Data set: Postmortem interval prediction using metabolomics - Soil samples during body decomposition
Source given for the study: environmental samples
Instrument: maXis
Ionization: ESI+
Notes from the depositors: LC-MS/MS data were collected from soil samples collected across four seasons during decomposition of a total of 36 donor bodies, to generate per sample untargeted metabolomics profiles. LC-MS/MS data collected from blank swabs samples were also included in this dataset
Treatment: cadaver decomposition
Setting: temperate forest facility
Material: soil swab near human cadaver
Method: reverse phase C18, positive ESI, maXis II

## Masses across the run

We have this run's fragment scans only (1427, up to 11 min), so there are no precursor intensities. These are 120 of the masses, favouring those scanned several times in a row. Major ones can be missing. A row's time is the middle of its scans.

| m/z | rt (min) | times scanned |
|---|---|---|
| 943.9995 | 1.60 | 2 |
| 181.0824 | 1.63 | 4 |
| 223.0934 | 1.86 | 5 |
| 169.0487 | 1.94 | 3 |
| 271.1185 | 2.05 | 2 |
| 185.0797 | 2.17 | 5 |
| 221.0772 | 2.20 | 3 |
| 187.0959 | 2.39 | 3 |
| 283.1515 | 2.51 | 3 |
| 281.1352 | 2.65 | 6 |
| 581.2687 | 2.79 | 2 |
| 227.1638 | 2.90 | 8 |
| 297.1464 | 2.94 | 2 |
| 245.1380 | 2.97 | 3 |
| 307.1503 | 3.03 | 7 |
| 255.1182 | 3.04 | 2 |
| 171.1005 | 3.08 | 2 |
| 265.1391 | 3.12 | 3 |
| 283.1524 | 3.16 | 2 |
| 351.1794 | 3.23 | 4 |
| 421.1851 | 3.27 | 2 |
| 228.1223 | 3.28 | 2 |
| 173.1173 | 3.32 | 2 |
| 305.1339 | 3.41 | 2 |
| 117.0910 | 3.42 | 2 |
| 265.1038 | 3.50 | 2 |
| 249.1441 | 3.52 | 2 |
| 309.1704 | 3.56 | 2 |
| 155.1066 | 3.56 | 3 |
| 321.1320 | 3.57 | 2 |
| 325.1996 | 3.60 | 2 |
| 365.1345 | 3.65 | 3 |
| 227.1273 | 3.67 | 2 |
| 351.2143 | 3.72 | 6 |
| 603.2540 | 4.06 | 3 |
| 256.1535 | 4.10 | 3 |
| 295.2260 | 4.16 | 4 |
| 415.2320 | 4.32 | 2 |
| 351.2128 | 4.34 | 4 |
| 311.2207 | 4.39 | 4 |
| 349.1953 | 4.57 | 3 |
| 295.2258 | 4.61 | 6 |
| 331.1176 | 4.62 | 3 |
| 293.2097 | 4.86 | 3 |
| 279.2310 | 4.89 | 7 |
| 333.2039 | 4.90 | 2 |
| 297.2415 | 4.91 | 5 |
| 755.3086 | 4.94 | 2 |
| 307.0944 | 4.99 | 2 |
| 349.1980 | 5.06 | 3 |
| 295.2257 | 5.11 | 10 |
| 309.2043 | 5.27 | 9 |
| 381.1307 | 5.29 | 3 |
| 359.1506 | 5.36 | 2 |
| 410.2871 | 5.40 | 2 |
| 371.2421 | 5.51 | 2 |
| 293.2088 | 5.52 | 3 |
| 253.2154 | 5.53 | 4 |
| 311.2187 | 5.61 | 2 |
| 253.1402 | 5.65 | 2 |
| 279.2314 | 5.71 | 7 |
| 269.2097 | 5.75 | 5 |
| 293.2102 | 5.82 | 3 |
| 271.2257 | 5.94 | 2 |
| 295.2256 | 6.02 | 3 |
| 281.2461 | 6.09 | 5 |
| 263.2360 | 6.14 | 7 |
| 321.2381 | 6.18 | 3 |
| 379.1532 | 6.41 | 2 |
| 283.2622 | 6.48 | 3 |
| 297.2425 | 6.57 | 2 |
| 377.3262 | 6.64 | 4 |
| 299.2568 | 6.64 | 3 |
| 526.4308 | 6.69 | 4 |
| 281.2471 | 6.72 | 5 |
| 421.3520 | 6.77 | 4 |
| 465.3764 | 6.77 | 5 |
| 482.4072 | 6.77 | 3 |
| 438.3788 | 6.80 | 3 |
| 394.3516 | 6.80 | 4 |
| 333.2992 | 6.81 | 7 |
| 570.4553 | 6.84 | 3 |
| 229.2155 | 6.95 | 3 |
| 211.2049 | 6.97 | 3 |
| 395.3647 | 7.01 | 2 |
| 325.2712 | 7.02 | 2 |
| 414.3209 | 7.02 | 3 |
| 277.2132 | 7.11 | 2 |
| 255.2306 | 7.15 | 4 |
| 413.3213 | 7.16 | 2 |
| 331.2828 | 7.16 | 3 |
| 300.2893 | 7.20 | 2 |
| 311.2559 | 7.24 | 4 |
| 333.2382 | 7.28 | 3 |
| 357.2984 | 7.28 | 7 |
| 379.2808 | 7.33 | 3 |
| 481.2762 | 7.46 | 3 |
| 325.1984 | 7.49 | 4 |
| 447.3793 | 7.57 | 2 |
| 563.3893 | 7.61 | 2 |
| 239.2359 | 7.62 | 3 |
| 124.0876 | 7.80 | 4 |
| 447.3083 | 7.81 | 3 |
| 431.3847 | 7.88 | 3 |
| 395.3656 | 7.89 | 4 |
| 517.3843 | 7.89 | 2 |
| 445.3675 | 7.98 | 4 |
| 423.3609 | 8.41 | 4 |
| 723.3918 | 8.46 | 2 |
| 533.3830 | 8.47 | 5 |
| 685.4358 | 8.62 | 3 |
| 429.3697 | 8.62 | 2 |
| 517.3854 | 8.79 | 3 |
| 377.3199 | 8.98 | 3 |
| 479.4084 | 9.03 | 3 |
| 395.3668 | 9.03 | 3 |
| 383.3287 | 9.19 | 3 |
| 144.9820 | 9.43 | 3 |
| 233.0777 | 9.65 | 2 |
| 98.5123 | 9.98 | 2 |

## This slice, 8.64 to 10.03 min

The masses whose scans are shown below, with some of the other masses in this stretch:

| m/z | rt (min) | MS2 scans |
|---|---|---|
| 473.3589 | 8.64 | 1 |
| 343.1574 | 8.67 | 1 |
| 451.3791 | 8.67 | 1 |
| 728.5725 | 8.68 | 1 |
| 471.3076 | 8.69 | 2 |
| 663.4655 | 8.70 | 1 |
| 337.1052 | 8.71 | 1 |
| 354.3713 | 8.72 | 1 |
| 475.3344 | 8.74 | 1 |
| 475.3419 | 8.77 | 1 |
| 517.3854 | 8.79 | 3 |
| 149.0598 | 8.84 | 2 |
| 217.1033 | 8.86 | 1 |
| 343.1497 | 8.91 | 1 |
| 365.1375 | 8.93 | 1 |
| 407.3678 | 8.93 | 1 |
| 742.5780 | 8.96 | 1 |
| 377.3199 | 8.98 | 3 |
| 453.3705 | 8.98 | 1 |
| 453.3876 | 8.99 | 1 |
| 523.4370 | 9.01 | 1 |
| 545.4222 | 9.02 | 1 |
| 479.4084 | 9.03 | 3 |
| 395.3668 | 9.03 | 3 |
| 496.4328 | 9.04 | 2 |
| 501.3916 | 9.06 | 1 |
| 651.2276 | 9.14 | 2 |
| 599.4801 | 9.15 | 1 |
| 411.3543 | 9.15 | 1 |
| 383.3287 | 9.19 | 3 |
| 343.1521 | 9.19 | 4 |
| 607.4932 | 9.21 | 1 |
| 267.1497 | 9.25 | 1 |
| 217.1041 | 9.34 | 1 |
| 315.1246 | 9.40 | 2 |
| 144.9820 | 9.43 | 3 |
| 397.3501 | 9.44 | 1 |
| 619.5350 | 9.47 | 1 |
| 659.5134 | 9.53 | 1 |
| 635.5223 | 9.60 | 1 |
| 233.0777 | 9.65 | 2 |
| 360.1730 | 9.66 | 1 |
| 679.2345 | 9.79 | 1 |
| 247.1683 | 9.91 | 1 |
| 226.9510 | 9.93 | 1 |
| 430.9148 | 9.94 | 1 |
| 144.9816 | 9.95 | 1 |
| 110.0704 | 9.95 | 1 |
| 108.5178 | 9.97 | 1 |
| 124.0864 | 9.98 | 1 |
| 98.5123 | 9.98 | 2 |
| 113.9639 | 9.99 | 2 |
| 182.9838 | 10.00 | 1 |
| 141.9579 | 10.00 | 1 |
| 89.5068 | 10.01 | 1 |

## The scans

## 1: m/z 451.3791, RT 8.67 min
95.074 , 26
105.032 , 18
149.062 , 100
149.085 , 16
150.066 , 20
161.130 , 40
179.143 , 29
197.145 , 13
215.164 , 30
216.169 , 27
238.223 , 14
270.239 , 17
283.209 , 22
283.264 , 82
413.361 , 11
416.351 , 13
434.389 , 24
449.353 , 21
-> Best ion formula, uncertain: C28H51O4+. This scan alone may not settle the call. Much of the strong signal is not assigned to this ion.

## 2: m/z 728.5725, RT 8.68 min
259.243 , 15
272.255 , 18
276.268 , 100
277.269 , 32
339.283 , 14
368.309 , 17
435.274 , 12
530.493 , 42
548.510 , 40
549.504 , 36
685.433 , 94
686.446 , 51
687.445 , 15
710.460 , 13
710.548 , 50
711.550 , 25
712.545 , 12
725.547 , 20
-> Best ion formula, uncertain: C41H78NO9+. This scan alone may not settle the call. (p = 0.71).
Fragment ions: 259.243: C19H31+ | 272.255: C16H34NO2+ | 276.268: C19H34N+ | 530.493: C35H64NO2+ | 548.510: C35H66NO3+ | 549.504: C39H65O+ | 710.548: C41H76NO8+ (H2O lost)

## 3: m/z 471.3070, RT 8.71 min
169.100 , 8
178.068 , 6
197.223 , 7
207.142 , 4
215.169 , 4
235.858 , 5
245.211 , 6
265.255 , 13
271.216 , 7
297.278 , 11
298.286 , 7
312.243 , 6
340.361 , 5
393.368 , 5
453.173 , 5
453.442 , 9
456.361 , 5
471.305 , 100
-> Best ion formula, uncertain: C27H44NaO5+. This ion alone may not settle the call.

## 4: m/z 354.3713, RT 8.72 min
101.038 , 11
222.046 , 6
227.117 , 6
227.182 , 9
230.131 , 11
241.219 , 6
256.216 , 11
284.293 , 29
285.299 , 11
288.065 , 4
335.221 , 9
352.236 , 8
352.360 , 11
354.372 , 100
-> Best ion formula, uncertain: C23H48NO+.

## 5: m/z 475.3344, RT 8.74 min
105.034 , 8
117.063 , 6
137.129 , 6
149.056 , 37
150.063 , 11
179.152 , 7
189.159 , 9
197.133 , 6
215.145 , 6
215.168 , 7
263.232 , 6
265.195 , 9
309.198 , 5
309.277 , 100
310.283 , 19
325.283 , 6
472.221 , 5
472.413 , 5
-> Best ion formula, uncertain: C29H47O5+. This scan alone may not settle the call. (p = 0.55).
Fragment ions: 105.034: C7H5O+ | 197.133: C15H17+ | 215.145: C15H19O+ | 309.277: C20H37O2+
Candidates for C29H46O5 [M+H]+, with the chance of each: 2-[2-[(Z)-octadec-9-enoyl]oxyethoxy]ethyl benzoate, CCCCCCCCC=CCCCCCCCC(=O)OCCOCCOC(=O)c1ccccc1 (0.38) | none of these (0.62)

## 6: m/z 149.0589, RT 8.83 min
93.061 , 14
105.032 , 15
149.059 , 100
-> Best ion formula, uncertain: C9H9O2+. Possibly formed in the source. (p = 0.89).
Fragment ions: 105.032: C7H5O+ (C2H4O lost) | 149.059: C9H9O2+ (precursor)

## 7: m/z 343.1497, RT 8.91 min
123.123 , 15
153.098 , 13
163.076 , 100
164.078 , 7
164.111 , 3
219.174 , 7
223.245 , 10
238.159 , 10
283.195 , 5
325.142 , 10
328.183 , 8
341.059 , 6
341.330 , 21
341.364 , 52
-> [M+H]+ of C20H22O5; a weak lead is Di(propylene glycol) dibenzoate, CC(COCC(C)OC(=O)c1ccccc1)OC(=O)c1ccccc1 or something close to it.

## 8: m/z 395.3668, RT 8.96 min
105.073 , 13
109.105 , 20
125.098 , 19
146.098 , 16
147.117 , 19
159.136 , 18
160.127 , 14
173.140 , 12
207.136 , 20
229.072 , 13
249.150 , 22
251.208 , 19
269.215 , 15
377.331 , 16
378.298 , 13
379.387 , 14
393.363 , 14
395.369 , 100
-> Low-mass fragments fit 125.098 C8H13O+. No formula scored well. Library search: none.

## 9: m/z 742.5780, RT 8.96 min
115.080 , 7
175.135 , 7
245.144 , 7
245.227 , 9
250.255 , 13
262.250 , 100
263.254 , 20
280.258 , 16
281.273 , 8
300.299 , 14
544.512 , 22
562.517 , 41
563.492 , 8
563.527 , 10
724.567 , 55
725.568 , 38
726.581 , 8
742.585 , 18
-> Ion C42H80NO9+, likely [M+H]+ of C42H79NO9; structure open. (p = 0.94). Class: Sphingolipids.
Fragment ions: 245.227: C18H29+ | 250.255: C17H32N+ | 262.250: C18H32N+ | 544.512: C36H66NO2+ | 562.517: C36H68NO3+ | 563.492: C32H67O7+ | 724.567: C42H78NO8+ (H2O lost) | 742.585: C42H80NO9+ (precursor)

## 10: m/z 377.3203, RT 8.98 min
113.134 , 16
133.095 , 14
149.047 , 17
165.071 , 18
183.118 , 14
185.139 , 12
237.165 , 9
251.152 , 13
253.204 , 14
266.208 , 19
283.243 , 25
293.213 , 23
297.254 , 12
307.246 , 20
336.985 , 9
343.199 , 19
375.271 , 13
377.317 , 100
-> Best ion formula, uncertain: C28H41+. This scan alone may not settle the call.

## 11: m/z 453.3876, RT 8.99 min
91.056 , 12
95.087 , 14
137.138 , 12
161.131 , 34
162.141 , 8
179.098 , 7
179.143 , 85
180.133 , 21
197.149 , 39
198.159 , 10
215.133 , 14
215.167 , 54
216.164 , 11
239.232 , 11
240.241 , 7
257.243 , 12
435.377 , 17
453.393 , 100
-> Best ion formula, uncertain: C28H53O4+. This scan alone may not settle the call.

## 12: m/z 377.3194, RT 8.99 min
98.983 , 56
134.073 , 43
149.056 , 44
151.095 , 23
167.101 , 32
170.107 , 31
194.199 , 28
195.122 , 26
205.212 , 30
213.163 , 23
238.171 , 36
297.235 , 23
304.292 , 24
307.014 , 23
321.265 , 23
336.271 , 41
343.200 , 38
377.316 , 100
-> Best ion formula, uncertain: C28H41+. This scan alone may not settle the call. Much of the strong signal is not assigned to this ion.

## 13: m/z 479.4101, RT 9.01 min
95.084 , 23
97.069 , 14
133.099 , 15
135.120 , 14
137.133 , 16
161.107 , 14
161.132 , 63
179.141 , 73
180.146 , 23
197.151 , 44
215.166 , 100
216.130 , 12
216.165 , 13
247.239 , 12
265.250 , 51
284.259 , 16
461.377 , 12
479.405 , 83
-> Best ion formula, uncertain: C30H55O4+. This scan alone may not settle the call.

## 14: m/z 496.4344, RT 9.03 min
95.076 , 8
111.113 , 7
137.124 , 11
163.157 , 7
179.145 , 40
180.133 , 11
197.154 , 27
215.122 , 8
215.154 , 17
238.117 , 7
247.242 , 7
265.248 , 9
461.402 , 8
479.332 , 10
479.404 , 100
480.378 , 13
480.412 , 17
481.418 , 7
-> Best ion formula, uncertain: C30H58NO4+. This ion alone may not settle the call. (p = 0.82).
Fragment ions: 179.145: C12H19O+ | 197.154: C12H21O2+ | 247.242: C18H31+ | 461.402: C30H53O3+ (H2O + NH3 lost) | 479.404: C30H55O4+ (NH3 lost)

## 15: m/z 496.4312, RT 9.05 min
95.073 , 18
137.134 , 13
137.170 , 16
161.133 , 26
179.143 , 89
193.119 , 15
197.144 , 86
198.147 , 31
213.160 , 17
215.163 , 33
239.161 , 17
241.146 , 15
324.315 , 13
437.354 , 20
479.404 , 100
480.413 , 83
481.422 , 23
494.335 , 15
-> Best ion formula, uncertain: C30H58NO4+. This ion alone may not settle the call.

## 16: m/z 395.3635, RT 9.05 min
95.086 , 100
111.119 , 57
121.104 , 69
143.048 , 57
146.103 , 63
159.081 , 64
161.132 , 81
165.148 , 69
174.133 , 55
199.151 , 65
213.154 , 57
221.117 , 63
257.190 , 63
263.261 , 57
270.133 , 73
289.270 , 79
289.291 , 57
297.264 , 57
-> Low-mass fragments fit 111.119 C8H15+, 95.086 C7H11+. No formula scored well. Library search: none.

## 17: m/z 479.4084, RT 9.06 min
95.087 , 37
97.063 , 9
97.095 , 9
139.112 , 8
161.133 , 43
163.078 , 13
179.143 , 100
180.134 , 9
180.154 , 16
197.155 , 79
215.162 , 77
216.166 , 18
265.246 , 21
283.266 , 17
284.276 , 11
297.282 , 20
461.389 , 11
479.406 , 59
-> Ion C30H55O4+, likely [M+H]+ of C30H54O4; structure open. (p = 0.79).
Fragment ions: 95.087: C7H11+ | 139.112: C9H15O+ | 161.133: C12H17+ | 179.143: C12H19O+ | 197.155: C12H21O2+ | 215.162: C12H23O3+ | 283.266: C18H35O2+ | 297.282: C19H37O2+ | 479.406: C30H55O4+ (precursor)
Candidates for C30H54O4 [M+H]+, with the chance of each: CCCCCCCCC=CCCCCCCCC(=O)OCCCCCCCCC1CCC(=O)O1 (in silico) (0.06) | CCCCCCCCC=CCCCCCCCC(=O)OC(CCCCCC)CC1CCC(=O)O1 (in silico) (0.04) | CCCCCCCCC=CCCCCCCCC(=O)OC1CC(=O)OC(CCCCCCC)C1 (in silico) (0.03) | none of these (0.87)

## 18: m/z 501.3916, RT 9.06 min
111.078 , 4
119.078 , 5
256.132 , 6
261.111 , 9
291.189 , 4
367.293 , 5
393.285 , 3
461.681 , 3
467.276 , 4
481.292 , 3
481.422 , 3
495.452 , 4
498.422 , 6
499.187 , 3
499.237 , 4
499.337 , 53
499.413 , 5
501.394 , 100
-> Comes out with scan 17, and together they fit one molecule, C30H54O4, as [M+H]+ there and [M+Na]+ here. The ion is then C30H54NaO4+.

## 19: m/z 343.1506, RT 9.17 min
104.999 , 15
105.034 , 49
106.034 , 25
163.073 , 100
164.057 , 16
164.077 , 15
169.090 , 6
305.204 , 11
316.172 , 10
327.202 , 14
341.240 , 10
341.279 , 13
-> Ion formula C20H23O5+; adduct and structure open. This scan alone may not settle the call. Much of the strong signal is not assigned to this ion.

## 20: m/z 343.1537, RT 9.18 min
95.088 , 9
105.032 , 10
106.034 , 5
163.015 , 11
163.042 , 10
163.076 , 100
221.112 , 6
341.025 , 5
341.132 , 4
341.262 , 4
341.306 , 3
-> [M+H]+ of C20H22O5; best candidate, uncertain: Di(propylene glycol) dibenzoate, CC(COCC(C)OC(=O)c1ccccc1)OC(=O)c1ccccc1. (p = 0.56). Class: Benzene and substituted derivatives. This scan alone may not settle the call.
Fragment ions: 163.076: C10H11O2+
Candidates for C20H22O5 [M+H]+, with the chance of each: Di(propylene glycol) dibenzoate, CC(COCC(C)OC(=O)c1ccccc1)OC(=O)c1ccccc1 (0.56) | 2-(2-benzoyloxypropoxy)propyl benzoate, CC(COC(=O)c1ccccc1)OCC(C)OC(=O)c1ccccc1 (0.10) | 3-(3-benzoyloxypropoxy)propyl benzoate, O=C(OCCCOCCCOC(=O)c1ccccc1)c1ccccc1 (0.09) | 2-(1-benzoyloxypropan-2-yloxy)propyl benzoate, CC(COC(=O)c1ccccc1)OC(C)COC(=O)c1ccccc1 (0.08) | none of these (0.17)

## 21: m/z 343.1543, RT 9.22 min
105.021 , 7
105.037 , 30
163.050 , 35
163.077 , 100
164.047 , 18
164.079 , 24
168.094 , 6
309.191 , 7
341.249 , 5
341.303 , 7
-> Best ion formula, uncertain: C20H23O5+. This scan alone may not settle the call. Much of the strong signal is not assigned to this ion.

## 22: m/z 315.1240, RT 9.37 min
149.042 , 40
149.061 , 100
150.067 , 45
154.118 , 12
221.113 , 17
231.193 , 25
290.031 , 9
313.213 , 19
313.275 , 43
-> Best ion formula, uncertain: C18H19O5+. This scan alone may not settle the call.

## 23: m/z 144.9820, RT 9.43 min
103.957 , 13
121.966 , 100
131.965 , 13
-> Reads as chromium adduct ion (CrC2H7NO3+). (p = 0.86)

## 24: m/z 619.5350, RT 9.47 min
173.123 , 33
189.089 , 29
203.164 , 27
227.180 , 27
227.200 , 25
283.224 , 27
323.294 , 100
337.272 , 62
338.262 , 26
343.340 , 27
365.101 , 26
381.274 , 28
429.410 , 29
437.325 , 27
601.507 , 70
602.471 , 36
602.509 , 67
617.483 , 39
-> Losses from the precursor: NH3 to 602.509. Formula candidates: C38H71N2O4+, score 0.16. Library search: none.

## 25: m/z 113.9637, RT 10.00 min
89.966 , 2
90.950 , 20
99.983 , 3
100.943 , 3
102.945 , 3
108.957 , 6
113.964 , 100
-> Reads as iron adduct ion (FeC2H4NO+). (p = 0.96)

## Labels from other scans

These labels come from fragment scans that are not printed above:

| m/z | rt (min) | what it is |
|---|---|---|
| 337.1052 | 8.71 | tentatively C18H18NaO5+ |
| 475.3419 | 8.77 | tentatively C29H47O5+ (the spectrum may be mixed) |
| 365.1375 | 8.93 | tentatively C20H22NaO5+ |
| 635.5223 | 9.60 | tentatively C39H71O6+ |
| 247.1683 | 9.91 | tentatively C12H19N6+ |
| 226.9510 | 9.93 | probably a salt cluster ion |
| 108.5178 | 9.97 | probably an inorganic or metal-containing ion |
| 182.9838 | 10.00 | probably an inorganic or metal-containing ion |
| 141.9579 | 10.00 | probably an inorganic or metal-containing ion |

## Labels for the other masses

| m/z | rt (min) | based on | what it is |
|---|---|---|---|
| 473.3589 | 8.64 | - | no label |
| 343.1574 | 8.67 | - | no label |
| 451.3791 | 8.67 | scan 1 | tentatively C28H51O4+ (the spectrum may be mixed) |
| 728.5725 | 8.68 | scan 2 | tentatively C41H78NO9+ |
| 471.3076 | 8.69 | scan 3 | tentatively C27H44NaO5+ |
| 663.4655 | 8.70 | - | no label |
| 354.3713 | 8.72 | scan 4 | tentatively C23H48NO+ |
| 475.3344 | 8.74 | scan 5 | tentatively C29H47O5+ |
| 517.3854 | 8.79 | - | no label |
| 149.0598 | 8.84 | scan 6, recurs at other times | tentatively C9H9O2+ (perhaps background, or a peak's tail) |
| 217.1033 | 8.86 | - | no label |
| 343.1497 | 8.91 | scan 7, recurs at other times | tentatively Di(propylene glycol) dibenzoate or an isomer, C20H22O5 [M+H]+, usually a lab contaminant (perhaps background, or a peak's tail) |
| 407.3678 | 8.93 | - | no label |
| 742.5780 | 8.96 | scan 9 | probably C42H79NO9 [M+H]+ |
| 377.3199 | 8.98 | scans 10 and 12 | tentatively C28H41+ |
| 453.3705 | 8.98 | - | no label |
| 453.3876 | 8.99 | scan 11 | tentatively C28H53O4+ |
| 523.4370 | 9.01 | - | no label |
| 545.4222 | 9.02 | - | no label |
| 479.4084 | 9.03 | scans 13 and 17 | probably C30H54O4 [M+H]+ |
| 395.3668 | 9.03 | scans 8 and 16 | no label |
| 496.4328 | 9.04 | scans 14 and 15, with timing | probably [M+NH4]+ of the molecule that gives 479.4084 (C30H54O4) |
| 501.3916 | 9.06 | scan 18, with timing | probably [M+Na]+ of the molecule that gives 479.4084 (C30H54O4) |
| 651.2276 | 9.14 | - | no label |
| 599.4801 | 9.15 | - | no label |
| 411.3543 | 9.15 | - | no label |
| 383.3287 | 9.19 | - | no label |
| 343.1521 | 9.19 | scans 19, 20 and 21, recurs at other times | tentatively Di(propylene glycol) dibenzoate, C20H22O5 [M+H]+, usually a lab contaminant (perhaps background, or a peak's tail) |
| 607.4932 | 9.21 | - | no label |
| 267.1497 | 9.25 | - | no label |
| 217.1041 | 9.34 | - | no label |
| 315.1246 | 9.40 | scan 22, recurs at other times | tentatively C18H19O5+ (perhaps background, or a peak's tail) |
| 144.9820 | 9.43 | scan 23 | probably a chromium adduct ion |
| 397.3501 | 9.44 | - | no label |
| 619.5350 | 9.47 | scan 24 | no label |
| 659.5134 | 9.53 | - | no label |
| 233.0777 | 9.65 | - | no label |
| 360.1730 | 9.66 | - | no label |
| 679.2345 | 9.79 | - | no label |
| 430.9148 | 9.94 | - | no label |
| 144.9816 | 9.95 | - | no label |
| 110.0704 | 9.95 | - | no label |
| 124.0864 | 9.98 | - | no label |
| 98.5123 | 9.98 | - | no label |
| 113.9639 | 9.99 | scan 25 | probably an iron adduct ion |
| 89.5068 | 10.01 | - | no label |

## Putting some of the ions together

- At 9.03 min, 3 masses probably come from one molecule, C30H54O4: 479.4084 [M+H]+, 501.3916 [M+Na]+ and 496.4328 [M+NH4]+.